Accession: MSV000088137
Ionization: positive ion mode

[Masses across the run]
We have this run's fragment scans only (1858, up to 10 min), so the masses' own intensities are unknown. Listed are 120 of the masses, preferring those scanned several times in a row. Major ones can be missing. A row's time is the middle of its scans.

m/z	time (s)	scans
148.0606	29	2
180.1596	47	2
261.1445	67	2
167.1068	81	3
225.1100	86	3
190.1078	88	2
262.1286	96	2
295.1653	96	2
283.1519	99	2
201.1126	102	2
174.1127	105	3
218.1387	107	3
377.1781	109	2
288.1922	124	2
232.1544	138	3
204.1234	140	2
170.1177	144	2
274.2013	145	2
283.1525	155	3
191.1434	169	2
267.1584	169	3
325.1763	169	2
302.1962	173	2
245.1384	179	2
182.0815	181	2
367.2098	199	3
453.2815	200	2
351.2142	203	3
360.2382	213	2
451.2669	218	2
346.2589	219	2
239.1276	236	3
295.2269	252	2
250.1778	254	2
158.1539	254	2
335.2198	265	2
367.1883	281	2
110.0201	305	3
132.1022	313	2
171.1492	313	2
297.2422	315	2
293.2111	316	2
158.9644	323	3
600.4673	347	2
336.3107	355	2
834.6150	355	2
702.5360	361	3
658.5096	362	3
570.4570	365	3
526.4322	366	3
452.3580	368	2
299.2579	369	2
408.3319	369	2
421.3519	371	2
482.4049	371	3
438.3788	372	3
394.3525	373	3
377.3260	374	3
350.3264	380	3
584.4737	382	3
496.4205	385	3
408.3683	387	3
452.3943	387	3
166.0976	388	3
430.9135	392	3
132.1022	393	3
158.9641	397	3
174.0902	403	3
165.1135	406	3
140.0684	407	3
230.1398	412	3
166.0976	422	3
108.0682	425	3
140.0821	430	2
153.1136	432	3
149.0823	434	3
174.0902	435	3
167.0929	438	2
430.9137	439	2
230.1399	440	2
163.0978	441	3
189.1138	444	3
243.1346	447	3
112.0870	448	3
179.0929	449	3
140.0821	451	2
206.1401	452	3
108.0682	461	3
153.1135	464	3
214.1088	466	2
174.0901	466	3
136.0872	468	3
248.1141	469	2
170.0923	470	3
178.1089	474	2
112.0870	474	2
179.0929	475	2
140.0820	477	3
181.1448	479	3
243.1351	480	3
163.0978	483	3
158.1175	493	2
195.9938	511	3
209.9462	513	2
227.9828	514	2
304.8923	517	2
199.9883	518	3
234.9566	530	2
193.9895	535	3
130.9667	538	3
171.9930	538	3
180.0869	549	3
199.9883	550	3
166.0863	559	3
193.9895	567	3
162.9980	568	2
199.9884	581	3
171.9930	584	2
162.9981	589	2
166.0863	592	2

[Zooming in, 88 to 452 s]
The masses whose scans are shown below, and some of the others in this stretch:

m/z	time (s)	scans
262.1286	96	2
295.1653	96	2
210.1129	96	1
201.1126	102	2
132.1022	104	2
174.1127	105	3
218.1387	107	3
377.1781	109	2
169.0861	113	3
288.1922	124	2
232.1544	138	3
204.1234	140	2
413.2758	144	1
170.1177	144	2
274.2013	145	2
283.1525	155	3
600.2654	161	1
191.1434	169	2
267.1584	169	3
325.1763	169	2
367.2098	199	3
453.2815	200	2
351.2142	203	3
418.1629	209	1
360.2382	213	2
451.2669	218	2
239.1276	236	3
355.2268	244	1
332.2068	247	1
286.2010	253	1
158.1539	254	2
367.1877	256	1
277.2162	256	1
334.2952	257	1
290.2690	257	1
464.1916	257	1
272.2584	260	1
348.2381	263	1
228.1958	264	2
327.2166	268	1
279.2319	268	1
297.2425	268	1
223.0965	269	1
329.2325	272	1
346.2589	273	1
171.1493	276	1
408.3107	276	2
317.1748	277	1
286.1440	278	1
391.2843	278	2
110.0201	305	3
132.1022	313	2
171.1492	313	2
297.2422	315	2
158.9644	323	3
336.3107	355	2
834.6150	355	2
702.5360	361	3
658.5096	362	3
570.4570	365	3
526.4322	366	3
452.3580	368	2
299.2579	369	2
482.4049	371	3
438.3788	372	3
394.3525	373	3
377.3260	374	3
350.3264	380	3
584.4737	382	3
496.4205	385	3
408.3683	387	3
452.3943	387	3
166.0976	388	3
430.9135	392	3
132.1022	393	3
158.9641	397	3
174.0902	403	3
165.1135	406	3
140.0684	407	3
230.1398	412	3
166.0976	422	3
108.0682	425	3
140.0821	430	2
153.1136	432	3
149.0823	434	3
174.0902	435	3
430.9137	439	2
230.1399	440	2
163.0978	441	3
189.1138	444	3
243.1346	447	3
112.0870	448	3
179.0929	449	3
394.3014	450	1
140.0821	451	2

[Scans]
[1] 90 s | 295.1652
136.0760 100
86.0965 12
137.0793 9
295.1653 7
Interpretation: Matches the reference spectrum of H-Tyr-Leu-OH. Formula C15H22N2O4, ion [M+H]+, structure CC(C)CC(NC(=O)C(N)Cc1ccc(O)cc1)C(=O)O. Alternative with the same formula: H-Tyr-Ile-OH (CCC(C)C(NC(=O)C(N)Cc1ccc(O)cc1)C(=O)O). Class: Carboxylic acids and derivatives.
Peak formulas, by exact mass: 295.1653: C15H23N2O4+ (precursor); 136.0760: C8H10NO+ loss of C7H13NO3; 86.0965: C5H12N+

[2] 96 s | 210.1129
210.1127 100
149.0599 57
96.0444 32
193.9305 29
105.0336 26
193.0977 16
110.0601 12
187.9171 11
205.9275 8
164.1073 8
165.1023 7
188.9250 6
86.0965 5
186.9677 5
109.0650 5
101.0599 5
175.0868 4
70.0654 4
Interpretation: Composition C11H16NO3+; not identified further.
Peak formulas, by exact mass: 210.1127: C11H16NO3+ (precursor); 164.1073: C10H14NO+ loss of CH2O2; 149.0599: C9H9O2+ loss of C2H7NO; 110.0601: C6H8NO+ loss of C5H8O2; 109.0650: C7H9O+ loss of C4H7NO2; 105.0336: C7H5O+ loss of C4H11NO2; 101.0599: C5H9O2+ loss of C6H7NO; 96.0444: C5H6NO+ loss of C6H10O2; 86.0965: C5H12N+ loss of C6H4O3; 70.0654: C4H8N+ loss of C7H8O3

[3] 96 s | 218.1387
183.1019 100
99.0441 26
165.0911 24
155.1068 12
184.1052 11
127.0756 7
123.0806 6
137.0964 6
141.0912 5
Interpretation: Ion C10H20NO4+, likely [M+NH4]+ of C10H16O4; structure open.
Structure candidates for C10H16O4 [M+NH4]+, most likely first: 6,9-dioxo-decanoic acid, CC(=O)CCC(=O)CCCCC(=O)O (0.18); something else (0.82)
Peak formulas, by exact mass: 183.1019: C10H15O3+ loss of H2O + NH3; 165.0911: C10H13O2+ loss of 2 H2O + NH3; 155.1068: C9H15O2+ loss of CH5NO2; 141.0912: C8H13O2+ loss of C2H7NO2; 137.0964: C9H13O+; 127.0756: C7H11O2+ loss of C3H9NO2; 123.0806: C8H11O+; 99.0441: C5H7O2+ loss of C5H13NO2

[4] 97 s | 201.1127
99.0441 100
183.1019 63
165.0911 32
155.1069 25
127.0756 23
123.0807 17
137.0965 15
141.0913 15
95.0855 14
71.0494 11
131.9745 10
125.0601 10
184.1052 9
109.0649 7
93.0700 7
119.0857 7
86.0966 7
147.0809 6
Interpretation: Appears at about the same time as scan 3, and together they fit one molecule, C10H16O4, as [M+NH4]+ there and [M+H]+ here. So this ion is probably C10H17O4+.
Peak formulas, by exact mass: 183.1019: C10H15O3+ loss of H2O; 165.0911: C10H13O2+ loss of 2 H2O; 155.1069: C9H15O2+ loss of CH2O2; 147.0809: C10H11O+ loss of 3 H2O; 141.0913: C8H13O2+ loss of C2H4O2; 137.0965: C9H13O+ loss of CH2O2 + H2O; 127.0756: C7H11O2+ loss of C3H6O2; 125.0601: C7H9O2+ loss of C3H8O2; 123.0807: C8H11O+ loss of C2H6O3; 119.0857: C9H11+; 109.0649: C7H9O+ loss of C3H8O3; 99.0441: C5H7O2+ loss of C5H10O2; 95.0855: C7H11+ loss of C3H6O4; 93.0700: C7H9+ loss of C3H8O4; 71.0494: C4H7O+ loss of C6H10O3

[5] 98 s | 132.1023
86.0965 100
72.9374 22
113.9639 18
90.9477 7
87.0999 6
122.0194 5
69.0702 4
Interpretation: Ion C6H14NO2+, likely [M+H]+ of C6H13NO2; structure open. Class: Carboxylic acids and derivatives.
Structure candidates for C6H13NO2 [M+H]+, most likely first: Leucine, CC(C)CC(N)C(=O)O (0.23); Isoleucine, CCC(C)C(N)C(=O)O (0.12); Norleucine, CCCCC(N)C(=O)O (0.05); something else (0.60)
Peak formulas, by exact mass: 86.0965: C5H12N+ loss of CH2O2; 69.0702: C5H9+ loss of CH5NO2

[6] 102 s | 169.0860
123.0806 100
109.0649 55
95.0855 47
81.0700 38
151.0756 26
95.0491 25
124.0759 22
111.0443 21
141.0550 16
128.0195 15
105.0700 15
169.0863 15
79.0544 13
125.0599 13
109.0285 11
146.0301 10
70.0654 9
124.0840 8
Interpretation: Composition C9H13O3+; not identified further.
Peak formulas, by exact mass: 169.0863: C9H13O3+ (precursor); 151.0756: C9H11O2+ loss of H2O; 141.0550: C7H9O3+ loss of C2H4; 125.0599: C7H9O2+ loss of C2H4O; 123.0806: C8H11O+ loss of CH2O2; 111.0443: C6H7O2+ loss of C3H6O; 109.0649: C7H9O+ loss of C2H4O2; 109.0285: C6H5O2+ loss of C3H8O; 105.0700: C8H9+ loss of CH2O2 + H2O; 95.0855: C7H11+ loss of C2H2O3; 95.0491: C6H7O+ loss of C3H6O2; 81.0700: C6H9+ loss of C3H4O3; 79.0544: C6H7+ loss of C3H6O3

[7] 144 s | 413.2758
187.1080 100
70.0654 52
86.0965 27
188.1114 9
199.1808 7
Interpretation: [M+H]+ of C20H36N4O5; a weak lead is CCC(C)C(NC(=O)C(N)CC(C)C)C(=O)N1CCCC1C(=O)NC(C)C(=O)O or something close to it. Class: Polypeptides.
Structure candidates for C20H36N4O5 [M+H]+, most likely first: CCC(C)C(NC(=O)C(N)CC(C)C)C(=O)N1CCCC1C(=O)NC(C)C(=O)O (0.18); CCC(C)C(N)C(=O)NC(C(=O)N1CCCC1C(=O)NC(C)C(=O)O)C(C)CC (in silico) (0.06); something else (0.76)
Peak formulas, by exact mass: 199.1808: C11H23N2O+; 187.1080: C8H15N2O3+; 86.0965: C5H12N+; 70.0654: C4H8N+

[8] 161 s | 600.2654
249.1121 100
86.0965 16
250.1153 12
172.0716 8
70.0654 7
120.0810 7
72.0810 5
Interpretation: [M+NH4]+ of C28H38O13; a weak lead is Lyoniresinol 9'-glucoside, COc1cc(C2c3c(cc(OC)c(O)c3OC)CC(CO)C2COC2OC(CO)C(O)C(O)C2O)cc(OC)c1O or something close to it. Class: Lignan glycosides.
Peak formulas, by exact mass: 249.1121: C14H17O4+

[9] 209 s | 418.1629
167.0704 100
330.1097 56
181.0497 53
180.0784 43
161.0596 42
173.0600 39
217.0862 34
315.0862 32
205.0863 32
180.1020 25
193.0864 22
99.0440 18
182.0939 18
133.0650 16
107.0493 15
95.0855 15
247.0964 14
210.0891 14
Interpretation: Probably not a sample metabolite as such: calcium adduct ion, CaC16H30N2O8+.

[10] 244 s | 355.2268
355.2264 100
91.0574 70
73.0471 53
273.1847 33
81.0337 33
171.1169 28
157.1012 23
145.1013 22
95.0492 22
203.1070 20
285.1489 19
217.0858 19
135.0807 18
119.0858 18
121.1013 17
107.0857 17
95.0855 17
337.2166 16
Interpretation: Tentative composition C23H31O3+.
Peak formulas, by exact mass: 355.2264: C23H31O3+ (precursor); 337.2166: C23H29O2+ loss of H2O; 285.1489: C18H21O3+ loss of C5H10; 273.1847: C18H25O2+ loss of C5H6O; 217.0858: C13H13O3+ loss of C10H18; 203.1070: C13H15O2+ loss of C10H16O; 171.1169: C13H15+ loss of C10H16O3; 157.1012: C12H13+ loss of C11H18O3; 145.1013: C11H13+; 135.0807: C9H11O+; 121.1013: C9H13+; 119.0858: C9H11+; 107.0857: C8H11+; 95.0855: C7H11+; 95.0492: C6H7O+; 81.0337: C5H5O+

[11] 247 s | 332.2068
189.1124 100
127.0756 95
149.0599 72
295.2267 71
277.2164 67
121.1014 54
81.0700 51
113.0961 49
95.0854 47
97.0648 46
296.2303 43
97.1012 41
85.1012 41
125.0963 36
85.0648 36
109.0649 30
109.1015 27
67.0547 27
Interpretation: Ion C16H30NO6+, likely [M+NH4]+ of C16H26O6; structure open.
Peak formulas, by exact mass: 189.1124: C9H17O4+ loss of C7H13NO2; 149.0599: C9H9O2+; 127.0756: C7H11O2+; 125.0963: C8H13O+; 121.1014: C9H13+; 113.0961: C7H13O+; 109.1015: C8H13+; 109.0649: C7H9O+; 97.1012: C7H13+; 97.0648: C6H9O+; 95.0854: C7H11+; 85.1012: C6H13+; 85.0648: C5H9O+; 81.0700: C6H9+; 67.0547: C5H7+

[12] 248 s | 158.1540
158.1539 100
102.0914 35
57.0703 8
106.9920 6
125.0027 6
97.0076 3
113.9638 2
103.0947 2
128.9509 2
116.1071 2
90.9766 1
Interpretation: Composition C9H20NO+; not identified further.
Peak formulas, by exact mass: 158.1539: C9H20NO+ (precursor); 116.1071: C6H14NO+ loss of C3H6; 102.0914: C5H12NO+ loss of C4H8; 57.0703: C4H9+ loss of C5H11NO

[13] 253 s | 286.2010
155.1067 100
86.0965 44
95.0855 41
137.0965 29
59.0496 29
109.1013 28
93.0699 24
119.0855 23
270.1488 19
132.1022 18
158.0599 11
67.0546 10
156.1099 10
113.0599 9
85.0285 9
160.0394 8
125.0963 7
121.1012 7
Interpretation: Composition C15H28NO4+; not identified further.
Peak formulas, by exact mass: 155.1067: C9H15O2+ loss of C6H13NO2; 137.0965: C9H13O+ loss of C6H15NO3; 125.0963: C8H13O+ loss of C7H15NO3; 121.1012: C9H13+ loss of C6H15NO4; 119.0855: C9H11+; 113.0599: C6H9O2+ loss of C9H19NO2; 109.1013: C8H13+ loss of C7H15NO4; 95.0855: C7H11+ loss of C8H17NO4; 93.0699: C7H9+ loss of C8H19NO4; 85.0285: C4H5O2+; 67.0546: C5H7+; 59.0496: C3H7O+

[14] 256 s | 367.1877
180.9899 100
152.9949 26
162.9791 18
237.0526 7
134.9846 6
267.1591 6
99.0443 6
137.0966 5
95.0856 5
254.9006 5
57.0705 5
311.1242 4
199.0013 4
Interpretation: Ion C16H32O7P+, likely [M+H]+ of C16H31O7P; structure open. Class: Organic phosphonic acids and derivatives.
Structure candidates for C16H31O7P [M+H]+, most likely first: CCCCOC(=O)CC(C(=O)O)P(=O)(OCCCC)OCCCC (in silico) (0.07); CCCCOC(=O)CC(C(=O)OCCCC)P(=O)(OCC)OCC (in silico) (0.05); something else (0.88)
Peak formulas, by exact mass: 267.1591: C15H23O4+; 237.0526: C8H14O6P+ loss of C8H18O; 199.0013: C4H8O7P+ loss of C12H24; 180.9899: C4H6O6P+ loss of C12H26O; 162.9791: C4H4O5P+; 152.9949: C3H6O5P+; 137.0966: C9H13O+; 134.9846: C3H4O4P+; 99.0443: C5H7O2+; 95.0856: C7H11+; 57.0705: C4H9+

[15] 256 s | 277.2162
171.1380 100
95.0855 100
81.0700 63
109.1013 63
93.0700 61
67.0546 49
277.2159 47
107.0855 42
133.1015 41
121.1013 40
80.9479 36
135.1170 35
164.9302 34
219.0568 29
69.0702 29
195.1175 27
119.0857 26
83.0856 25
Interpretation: Composition C18H29O2+; not identified further.
Peak formulas, by exact mass: 277.2159: C18H29O2+ (precursor); 171.1380: C10H19O2+ loss of C8H10; 135.1170: C10H15+ loss of C8H14O2; 133.1015: C10H13+ loss of C8H16O2; 121.1013: C9H13+ loss of C9H16O2; 119.0857: C9H11+ loss of C9H18O2; 109.1013: C8H13+ loss of C10H16O2; 107.0855: C8H11+ loss of C10H18O2; 95.0855: C7H11+ loss of C11H18O2; 93.0700: C7H9+ loss of C11H20O2; 83.0856: C6H11+ loss of C12H18O2; 81.0700: C6H9+ loss of C12H20O2; 69.0702: C5H9+; 67.0546: C5H7+

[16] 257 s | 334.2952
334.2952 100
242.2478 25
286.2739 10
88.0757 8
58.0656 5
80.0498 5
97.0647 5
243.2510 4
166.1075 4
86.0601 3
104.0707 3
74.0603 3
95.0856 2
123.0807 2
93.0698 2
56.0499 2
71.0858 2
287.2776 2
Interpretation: Composition C18H40NO4+; not identified further.
Peak formulas, by exact mass: 334.2952: C18H40NO4+ (precursor); 286.2739: C17H36NO2+ loss of CH4O2; 242.2478: C15H32NO+ loss of C3H8O3; 166.1075: C6H16NO4+ loss of C12H24; 123.0807: C8H11O+; 104.0707: C4H10NO2+; 97.0647: C6H9O+; 95.0856: C7H11+; 93.0698: C7H9+; 88.0757: C4H10NO+; 86.0601: C4H8NO+; 80.0498: C5H6N+; 74.0603: C3H8NO+; 71.0858: C5H11+; 58.0656: C3H8N+; 56.0499: C3H6N+

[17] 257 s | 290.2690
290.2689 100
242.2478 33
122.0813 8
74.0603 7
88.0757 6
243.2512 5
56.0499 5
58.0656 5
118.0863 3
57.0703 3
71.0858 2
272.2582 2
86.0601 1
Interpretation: Ion C16H36NO3+, likely [M+H]+ of C16H35NO3; structure open. Class: Organonitrogen compounds.
Structure candidates for C16H35NO3 [M+H]+, most likely first: N,N-bis(2-hydroxyethyl)dodecan-1-amine oxide, CCCCCCCCCCCC[N+]([O-])(CCO)CCO (0.49); something else (0.51)
Peak formulas, by exact mass: 290.2689: C16H36NO3+ (precursor); 272.2582: C16H34NO2+ loss of H2O; 242.2478: C15H32NO+ loss of CH4O2; 122.0813: C4H12NO3+ loss of C12H24; 118.0863: C5H12NO2+ loss of C11H24O; 88.0757: C4H10NO+; 86.0601: C4H8NO+; 74.0603: C3H8NO+; 71.0858: C5H11+; 58.0656: C3H8N+; 57.0703: C4H9+; 56.0499: C3H6N+

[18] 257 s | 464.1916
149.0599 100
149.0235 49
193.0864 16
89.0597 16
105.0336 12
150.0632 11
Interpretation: Ion C23H30NO9+, likely [M+NH4]+ of C23H26O9; structure open. Class: Benzene and substituted derivatives.
Structure candidates for C23H26O9 [M+NH4]+, most likely first: O=C(OCCOCCOC(=O)c1ccccc1C(=O)OCCOCCO)c1ccccc1 (in silico) (0.23); something else (0.77)
Peak formulas, by exact mass: 193.0864: C11H13O3+; 149.0599: C9H9O2+; 149.0235: C8H5O3+; 105.0336: C7H5O+; 89.0597: C4H9O2+

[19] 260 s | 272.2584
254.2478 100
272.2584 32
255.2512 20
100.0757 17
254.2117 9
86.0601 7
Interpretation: Ion C16H34NO2+, likely [M+H]+ of C16H33NO2; structure open.
Structure candidates for C16H33NO2 [M+H]+, most likely first: CCCCCCCCCCCCN1CCOC(O)C1 (in silico) (0.11); something else (0.89)
Peak formulas, by exact mass: 272.2584: C16H34NO2+ (precursor); 254.2478: C16H32NO+ loss of H2O; 100.0757: C5H10NO+ loss of C11H24O; 86.0601: C4H8NO+ loss of C12H26O

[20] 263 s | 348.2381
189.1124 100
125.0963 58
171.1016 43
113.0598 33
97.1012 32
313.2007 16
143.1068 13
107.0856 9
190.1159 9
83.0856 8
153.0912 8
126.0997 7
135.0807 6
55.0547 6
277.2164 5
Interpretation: Ion C17H34NO6+, likely [M+NH4]+ of C17H30O6; structure open. Class: Fatty Acyls.
Peak formulas, by exact mass: 313.2007: C17H29O5+ loss of H2O + NH3; 189.1124: C9H17O4+ loss of C8H17NO2; 171.1016: C9H15O3+ loss of C8H19NO3; 153.0912: C9H13O2+; 143.1068: C8H15O2+; 135.0807: C9H11O+; 125.0963: C8H13O+; 113.0598: C6H9O2+; 107.0856: C8H11+; 97.1012: C7H13+; 83.0856: C6H11+; 55.0547: C4H7+

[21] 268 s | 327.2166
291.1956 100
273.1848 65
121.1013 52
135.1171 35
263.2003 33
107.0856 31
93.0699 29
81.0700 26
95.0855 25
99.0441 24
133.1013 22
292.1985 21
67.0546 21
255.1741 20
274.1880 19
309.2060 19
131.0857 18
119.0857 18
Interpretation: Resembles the [M+H-H2O]+ spectrum of FA 18:2;O3 (m/z 311.2217); the precursor differs by +O. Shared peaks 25, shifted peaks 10. Ion formula C18H31O5+. Probably an extra oxygen (hydroxylated or oxidized form); the site is not known. Treat the relationship as a lead only.
Peak formulas, by exact mass: 309.2060: C18H29O4+ loss of H2O; 291.1956: C18H27O3+ loss of 2 H2O; 273.1848: C18H25O2+ loss of 3 H2O; 255.1741: C18H23O+; 135.1171: C10H15+ loss of C8H16O5; 133.1013: C10H13+ loss of C8H18O5; 131.0857: C10H11+; 121.1013: C9H13+; 119.0857: C9H11+; 107.0856: C8H11+; 99.0441: C5H7O2+; 95.0855: C7H11+; 93.0699: C7H9+; 81.0700: C6H9+; 67.0546: C5H7+

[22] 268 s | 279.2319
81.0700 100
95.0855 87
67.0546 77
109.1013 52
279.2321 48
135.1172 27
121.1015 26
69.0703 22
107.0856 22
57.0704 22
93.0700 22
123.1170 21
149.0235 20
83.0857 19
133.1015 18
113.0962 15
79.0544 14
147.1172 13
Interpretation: Composition C18H31O2+; not identified further. Class: Fatty Acyls.
Peak formulas, by exact mass: 279.2321: C18H31O2+ (precursor); 147.1172: C11H15+ loss of C7H16O2; 135.1172: C10H15+ loss of C8H16O2; 133.1015: C10H13+ loss of C8H18O2; 123.1170: C9H15+ loss of C9H16O2; 121.1015: C9H13+ loss of C9H18O2; 113.0962: C7H13O+ loss of C11H18O; 109.1013: C8H13+ loss of C10H18O2; 107.0856: C8H11+ loss of C10H20O2; 95.0855: C7H11+ loss of C11H20O2; 93.0700: C7H9+ loss of C11H22O2; 83.0857: C6H11+ loss of C12H20O2; 81.0700: C6H9+ loss of C12H22O2; 79.0544: C6H7+; 69.0703: C5H9+; 67.0546: C5H7+; 57.0704: C4H9+

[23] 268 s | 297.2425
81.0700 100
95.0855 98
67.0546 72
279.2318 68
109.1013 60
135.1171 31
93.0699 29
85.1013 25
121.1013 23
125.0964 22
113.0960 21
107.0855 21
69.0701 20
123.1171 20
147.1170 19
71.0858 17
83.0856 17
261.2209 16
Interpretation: Composition C18H33O3+; not identified further.
Peak formulas, by exact mass: 279.2318: C18H31O2+ loss of H2O; 261.2209: C18H29O+ loss of 2 H2O; 147.1170: C11H15+; 135.1171: C10H15+ loss of C8H18O3; 125.0964: C8H13O+ loss of C10H20O2; 123.1171: C9H15+ loss of C9H18O3; 121.1013: C9H13+ loss of C9H20O3; 113.0960: C7H13O+ loss of C11H20O2; 109.1013: C8H13+ loss of C10H20O3; 107.0855: C8H11+ loss of C10H22O3; 95.0855: C7H11+; 93.0699: C7H9+; 85.1013: C6H13+; 83.0856: C6H11+; 81.0700: C6H9+; 71.0858: C5H11+; 69.0701: C5H9+; 67.0546: C5H7+

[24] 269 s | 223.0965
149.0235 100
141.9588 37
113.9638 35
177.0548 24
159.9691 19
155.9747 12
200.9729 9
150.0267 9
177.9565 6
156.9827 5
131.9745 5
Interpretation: [M+H]+ of C12H14O4: Diethyl phthalate, CCOC(=O)c1ccccc1C(=O)OCC. Class: Benzene and substituted derivatives.
Structure candidates for C12H14O4 [M+H]+, most likely first: Diethyl phthalate, CCOC(=O)c1ccccc1C(=O)OCC (0.95); something else (0.05)
Peak formulas, by exact mass: 177.0548: C10H9O3+ loss of C2H6O; 149.0235: C8H5O3+ loss of C4H10O

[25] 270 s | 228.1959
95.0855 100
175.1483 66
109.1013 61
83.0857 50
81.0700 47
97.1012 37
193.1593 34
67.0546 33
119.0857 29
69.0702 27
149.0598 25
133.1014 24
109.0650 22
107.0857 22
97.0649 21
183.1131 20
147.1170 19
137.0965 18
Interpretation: Composition C13H26NO2+; not identified further. Class: Fatty Acyls.
Peak formulas, by exact mass: 193.1593: C13H21O+ loss of H2O + NH3; 175.1483: C13H19+ loss of 2 H2O + NH3; 147.1170: C11H15+; 133.1014: C10H13+; 119.0857: C9H11+; 109.1013: C8H13+ loss of C5H13NO2; 109.0650: C7H9O+; 107.0857: C8H11+; 97.1012: C7H13+ loss of C6H13NO2; 97.0649: C6H9O+ loss of C7H17NO; 95.0855: C7H11+ loss of C6H15NO2; 83.0857: C6H11+ loss of C7H15NO2; 81.0700: C6H9+ loss of C7H17NO2; 69.0702: C5H9+ loss of C8H17NO2; 67.0546: C5H7+ loss of C8H19NO2

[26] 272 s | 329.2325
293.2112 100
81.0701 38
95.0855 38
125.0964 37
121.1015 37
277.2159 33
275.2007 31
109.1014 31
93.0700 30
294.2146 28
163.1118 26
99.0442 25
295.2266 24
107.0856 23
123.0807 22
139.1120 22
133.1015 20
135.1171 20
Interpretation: Composition C18H33O5+; not identified further.
Peak formulas, by exact mass: 293.2112: C18H29O3+ loss of 2 H2O; 275.2007: C18H27O2+ loss of 3 H2O; 163.1118: C11H15O+; 139.1120: C9H15O+ loss of C9H18O4; 135.1171: C10H15+ loss of C8H18O5; 133.1015: C10H13+; 125.0964: C8H13O+; 123.0807: C8H11O+; 121.1015: C9H13+; 109.1014: C8H13+; 107.0856: C8H11+; 99.0442: C5H7O2+; 95.0855: C7H11+; 93.0700: C7H9+; 81.0701: C6H9+

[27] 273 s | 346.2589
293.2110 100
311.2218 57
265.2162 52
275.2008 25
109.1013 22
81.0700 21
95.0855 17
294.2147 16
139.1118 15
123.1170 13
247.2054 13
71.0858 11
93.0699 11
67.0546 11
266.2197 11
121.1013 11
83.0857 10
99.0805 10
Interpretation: Ion C18H36NO5+, likely [M+NH4]+ of C18H32O5; structure open.
Peak formulas, by exact mass: 311.2218: C18H31O4+ loss of H2O + NH3; 293.2110: C18H29O3+ loss of 2 H2O + NH3; 275.2008: C18H27O2+; 265.2162: C17H29O2+; 247.2054: C17H27O+; 139.1118: C9H15O+; 123.1170: C9H15+; 121.1013: C9H13+; 109.1013: C8H13+; 99.0805: C6H11O+; 95.0855: C7H11+; 93.0699: C7H9+; 83.0857: C6H11+; 81.0700: C6H9+; 71.0858: C5H11+; 67.0546: C5H7+

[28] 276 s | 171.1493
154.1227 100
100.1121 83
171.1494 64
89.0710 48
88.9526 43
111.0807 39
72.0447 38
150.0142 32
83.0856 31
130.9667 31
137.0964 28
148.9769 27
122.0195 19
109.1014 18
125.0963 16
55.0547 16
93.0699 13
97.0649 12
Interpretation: Ion C9H19N2O+, likely [M+H]+ of C9H18N2O; structure open.
Peak formulas, by exact mass: 171.1494: C9H19N2O+ (precursor); 154.1227: C9H16NO+ loss of NH3; 125.0963: C8H13O+ loss of CH6N2; 111.0807: C7H11O+ loss of C2H8N2; 109.1014: C8H13+ loss of CH6N2O; 100.1121: C6H14N+ loss of C3H5NO; 97.0649: C6H9O+ loss of C3H10N2; 93.0699: C7H9+; 89.0710: C3H9N2O+ loss of C6H10; 83.0856: C6H11+ loss of C3H8N2O; 72.0447: C3H6NO+ loss of C6H13N; 55.0547: C4H7+ loss of C5H12N2O

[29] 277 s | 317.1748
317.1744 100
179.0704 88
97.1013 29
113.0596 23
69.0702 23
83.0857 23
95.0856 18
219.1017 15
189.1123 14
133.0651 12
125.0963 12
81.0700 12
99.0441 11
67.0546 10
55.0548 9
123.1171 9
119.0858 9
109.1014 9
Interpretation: Composition C19H25O4+; not identified further.
Peak formulas, by exact mass: 317.1744: C19H25O4+ (precursor); 219.1017: C13H15O3+ loss of C6H10O; 189.1123: C9H17O4+ loss of C10H8; 179.0704: C10H11O3+ loss of C9H14O; 133.0651: C9H9O+ loss of C10H16O3; 125.0963: C8H13O+ loss of C11H12O3; 123.1171: C9H15+ loss of C10H10O4; 119.0858: C9H11+ loss of C10H14O4; 113.0596: C6H9O2+; 109.1014: C8H13+; 99.0441: C5H7O2+; 97.1013: C7H13+; 95.0856: C7H11+; 83.0857: C6H11+; 81.0700: C6H9+; 69.0702: C5H9+; 67.0546: C5H7+; 55.0548: C4H7+

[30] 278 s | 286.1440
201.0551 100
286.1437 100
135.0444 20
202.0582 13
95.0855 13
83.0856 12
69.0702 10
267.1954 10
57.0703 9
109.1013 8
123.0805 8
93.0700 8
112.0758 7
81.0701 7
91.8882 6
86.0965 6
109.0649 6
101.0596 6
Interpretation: Composition C17H20NO3+; not identified further. Class: Benzodioxoles.
Peak formulas, by exact mass: 286.1437: C17H20NO3+ (precursor); 201.0551: C12H9O3+ loss of C5H11N; 135.0444: C8H7O2+ loss of C9H13NO; 123.0805: C8H11O+ loss of C9H9NO2; 112.0758: C6H10NO+ loss of C11H10O2; 109.1013: C8H13+ loss of C9H7NO3; 109.0649: C7H9O+ loss of C10H11NO2; 101.0596: C5H9O2+ loss of C12H11NO; 95.0855: C7H11+ loss of C10H9NO3; 93.0700: C7H9+ loss of C10H11NO3; 86.0965: C5H12N+; 83.0856: C6H11+; 81.0701: C6H9+; 69.0702: C5H9+; 57.0703: C4H9+

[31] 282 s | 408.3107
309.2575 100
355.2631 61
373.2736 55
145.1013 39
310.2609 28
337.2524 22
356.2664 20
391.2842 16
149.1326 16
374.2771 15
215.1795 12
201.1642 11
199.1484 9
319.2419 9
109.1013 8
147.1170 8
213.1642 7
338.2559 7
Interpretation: Tentative: 12-Ketolithocholic acid (C24H38O4, [M+NH4]+), CC(CCC(=O)O)C1CCC2C3CCC4CC(O)CCC4(C)C3CC(=O)C12C, or a close isomer. Belongs to Lipids and lipid-like molecules / Steroids and steroid derivatives.
Peak formulas, by exact mass: 391.2842: C24H39O4+ loss of NH3; 373.2736: C24H37O3+ loss of H2O + NH3; 355.2631: C24H35O2+ loss of 2 H2O + NH3; 337.2524: C24H33O+; 309.2575: C23H33+; 215.1795: C16H23+ loss of C8H19NO4; 213.1642: C16H21+; 201.1642: C15H21+; 199.1484: C15H19+; 149.1326: C11H17+; 147.1170: C11H15+; 145.1013: C11H13+; 109.1013: C8H13+

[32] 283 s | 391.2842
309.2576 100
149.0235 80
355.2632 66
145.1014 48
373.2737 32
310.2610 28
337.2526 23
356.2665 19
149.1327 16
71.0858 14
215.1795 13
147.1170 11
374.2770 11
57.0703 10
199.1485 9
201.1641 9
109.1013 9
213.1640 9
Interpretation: Level 2: 12-Ketolithocholic acid | C24H38O4 | [M+H]+ | CC(CCC(=O)O)C1CCC2C3CCC4CC(O)CCC4(C)C3CC(=O)C12C A positional isomer or stereoisomer could give the same spectrum. Compound class: Lipids and lipid-like molecules > Steroids and steroid derivatives.
Peak formulas, by exact mass: 373.2737: C24H37O3+ loss of H2O; 355.2632: C24H35O2+ loss of 2 H2O; 337.2526: C24H33O+ loss of 3 H2O; 309.2576: C23H33+; 215.1795: C16H23+ loss of C8H16O4; 213.1640: C16H21+ loss of C8H18O4; 201.1641: C15H21+ loss of C9H18O4; 199.1485: C15H19+ loss of C9H20O4; 149.1327: C11H17+; 147.1170: C11H15+; 145.1014: C11H13+; 109.1013: C8H13+

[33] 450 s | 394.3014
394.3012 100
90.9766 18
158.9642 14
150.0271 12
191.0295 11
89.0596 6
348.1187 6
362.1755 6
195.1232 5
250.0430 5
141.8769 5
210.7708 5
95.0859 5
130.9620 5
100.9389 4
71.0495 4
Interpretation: Tentative composition C22H42NaO4+. The selected precursor is its M+1 isotope peak.

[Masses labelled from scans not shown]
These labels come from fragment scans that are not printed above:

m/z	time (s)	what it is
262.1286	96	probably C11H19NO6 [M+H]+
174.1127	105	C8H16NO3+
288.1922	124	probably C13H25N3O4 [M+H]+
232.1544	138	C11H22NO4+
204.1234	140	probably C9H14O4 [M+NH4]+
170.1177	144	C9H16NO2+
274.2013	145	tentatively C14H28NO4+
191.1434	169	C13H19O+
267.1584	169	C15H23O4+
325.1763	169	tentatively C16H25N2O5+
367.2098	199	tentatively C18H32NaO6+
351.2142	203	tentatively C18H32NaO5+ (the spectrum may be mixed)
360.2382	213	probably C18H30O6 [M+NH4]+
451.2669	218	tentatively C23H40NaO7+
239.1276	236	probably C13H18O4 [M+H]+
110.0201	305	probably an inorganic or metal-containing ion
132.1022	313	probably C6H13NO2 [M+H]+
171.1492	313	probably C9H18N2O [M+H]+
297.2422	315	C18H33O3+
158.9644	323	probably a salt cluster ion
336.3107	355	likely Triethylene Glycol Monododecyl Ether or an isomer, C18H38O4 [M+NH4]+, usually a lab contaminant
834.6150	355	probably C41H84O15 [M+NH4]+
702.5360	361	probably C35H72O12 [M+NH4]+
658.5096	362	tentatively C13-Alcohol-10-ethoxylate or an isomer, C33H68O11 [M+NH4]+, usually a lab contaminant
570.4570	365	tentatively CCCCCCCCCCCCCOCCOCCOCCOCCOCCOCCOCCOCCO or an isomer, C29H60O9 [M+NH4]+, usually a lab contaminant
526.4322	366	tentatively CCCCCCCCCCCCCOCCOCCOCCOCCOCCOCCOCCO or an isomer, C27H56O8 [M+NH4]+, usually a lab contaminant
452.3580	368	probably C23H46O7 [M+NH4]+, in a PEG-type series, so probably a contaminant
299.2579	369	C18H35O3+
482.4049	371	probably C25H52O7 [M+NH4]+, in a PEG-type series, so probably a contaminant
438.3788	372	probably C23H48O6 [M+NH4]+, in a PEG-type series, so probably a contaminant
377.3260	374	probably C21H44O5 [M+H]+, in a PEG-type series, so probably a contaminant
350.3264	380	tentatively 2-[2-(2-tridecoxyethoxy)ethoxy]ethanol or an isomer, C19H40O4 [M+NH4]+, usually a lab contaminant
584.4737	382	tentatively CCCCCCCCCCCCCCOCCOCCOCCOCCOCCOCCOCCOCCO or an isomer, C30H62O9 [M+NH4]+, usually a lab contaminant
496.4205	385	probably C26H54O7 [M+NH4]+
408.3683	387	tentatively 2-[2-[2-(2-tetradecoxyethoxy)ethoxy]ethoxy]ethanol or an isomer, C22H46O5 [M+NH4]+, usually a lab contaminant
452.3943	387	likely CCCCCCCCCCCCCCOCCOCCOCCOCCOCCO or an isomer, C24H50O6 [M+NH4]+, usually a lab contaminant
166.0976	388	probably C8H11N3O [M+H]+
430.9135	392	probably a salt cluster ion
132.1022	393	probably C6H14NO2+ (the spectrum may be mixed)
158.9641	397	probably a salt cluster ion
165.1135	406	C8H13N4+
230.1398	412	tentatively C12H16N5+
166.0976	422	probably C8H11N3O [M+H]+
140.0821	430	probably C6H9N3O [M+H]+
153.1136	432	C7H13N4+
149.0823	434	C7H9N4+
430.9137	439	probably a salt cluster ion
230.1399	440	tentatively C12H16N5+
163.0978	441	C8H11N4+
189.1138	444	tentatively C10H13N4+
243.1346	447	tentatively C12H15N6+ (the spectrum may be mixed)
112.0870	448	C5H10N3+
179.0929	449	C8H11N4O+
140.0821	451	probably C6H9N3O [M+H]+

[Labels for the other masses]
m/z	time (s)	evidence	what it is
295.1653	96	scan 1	putatively H-Tyr-Leu-OH or an isomer, C15H22N2O4 [M+H]+
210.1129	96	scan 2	C11H16NO3+
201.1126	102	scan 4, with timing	probably [M+H]+ of the molecule that gives 218.1387 (C10H16O4)
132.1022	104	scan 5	probably C6H13NO2 [M+H]+
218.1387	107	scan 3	probably C10H16O4 [M+NH4]+
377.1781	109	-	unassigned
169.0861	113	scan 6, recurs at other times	C9H13O3+ (perhaps background, or a peak's tail)
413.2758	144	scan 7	tentatively CCC(C)C(NC(=O)C(N)CC(C)C)C(=O)N1CCCC1C(=O)NC(C)C(=O)O or an isomer, C20H36N4O5 [M+H]+
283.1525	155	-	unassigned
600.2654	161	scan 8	tentatively Lyoniresinol 9'-glucoside or an isomer, C28H38O13 [M+NH4]+
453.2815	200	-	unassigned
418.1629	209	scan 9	probably a calcium adduct ion
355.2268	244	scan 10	tentatively C23H31O3+
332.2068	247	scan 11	probably C16H26O6 [M+NH4]+
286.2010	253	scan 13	C15H28NO4+
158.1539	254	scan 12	C9H20NO+
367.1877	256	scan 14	probably C16H31O7P [M+H]+
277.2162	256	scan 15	C18H29O2+
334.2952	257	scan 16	C18H40NO4+
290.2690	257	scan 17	probably C16H35NO3 [M+H]+
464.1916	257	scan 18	probably C23H26O9 [M+NH4]+
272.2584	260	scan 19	probably C16H33NO2 [M+H]+
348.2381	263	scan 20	probably C17H30O6 [M+NH4]+
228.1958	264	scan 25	C13H26NO2+
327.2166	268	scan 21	C18H31O5+
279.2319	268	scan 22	C18H31O2+
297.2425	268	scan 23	C18H33O3+
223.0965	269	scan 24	Diethyl phthalate, C12H14O4 [M+H]+, usually a lab contaminant
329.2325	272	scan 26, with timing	probably [M+H]+ of the molecule that gives 346.2589 (C18H32O5)
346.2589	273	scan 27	probably C18H32O5 [M+NH4]+
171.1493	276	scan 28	probably C9H18N2O [M+H]+
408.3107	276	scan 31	tentatively 12-Ketolithocholic acid or an isomer, C24H38O4 [M+NH4]+
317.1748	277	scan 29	C19H25O4+
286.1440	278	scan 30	C17H20NO3+
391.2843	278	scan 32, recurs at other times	putatively 12-Ketolithocholic acid, C24H38O4 [M+H]+ (perhaps background, or a peak's tail)
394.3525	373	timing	probably [M+NH4]+ of the molecule that gives 377.3260 (C21H44O5), in a PEG-type series, so probably a contaminant
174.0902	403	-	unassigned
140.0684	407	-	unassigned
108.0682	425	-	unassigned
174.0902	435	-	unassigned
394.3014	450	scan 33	perhaps an isotope peak of C22H42NaO4+

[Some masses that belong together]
- At 107 s, 2 masses probably come from one molecule, C10H16O4: 218.1387 [M+NH4]+ and 201.1126 [M+H]+.
- At 273 s, 2 masses probably come from one molecule, C18H32O5: 346.2589 [M+NH4]+ and 329.2325 [M+H]+.
- At 374 s, 2 masses probably come from one molecule, C21H44O5, in a PEG-type series, so probably a contaminant: 377.3260 [M+H]+ and 394.3525 [M+NH4]+.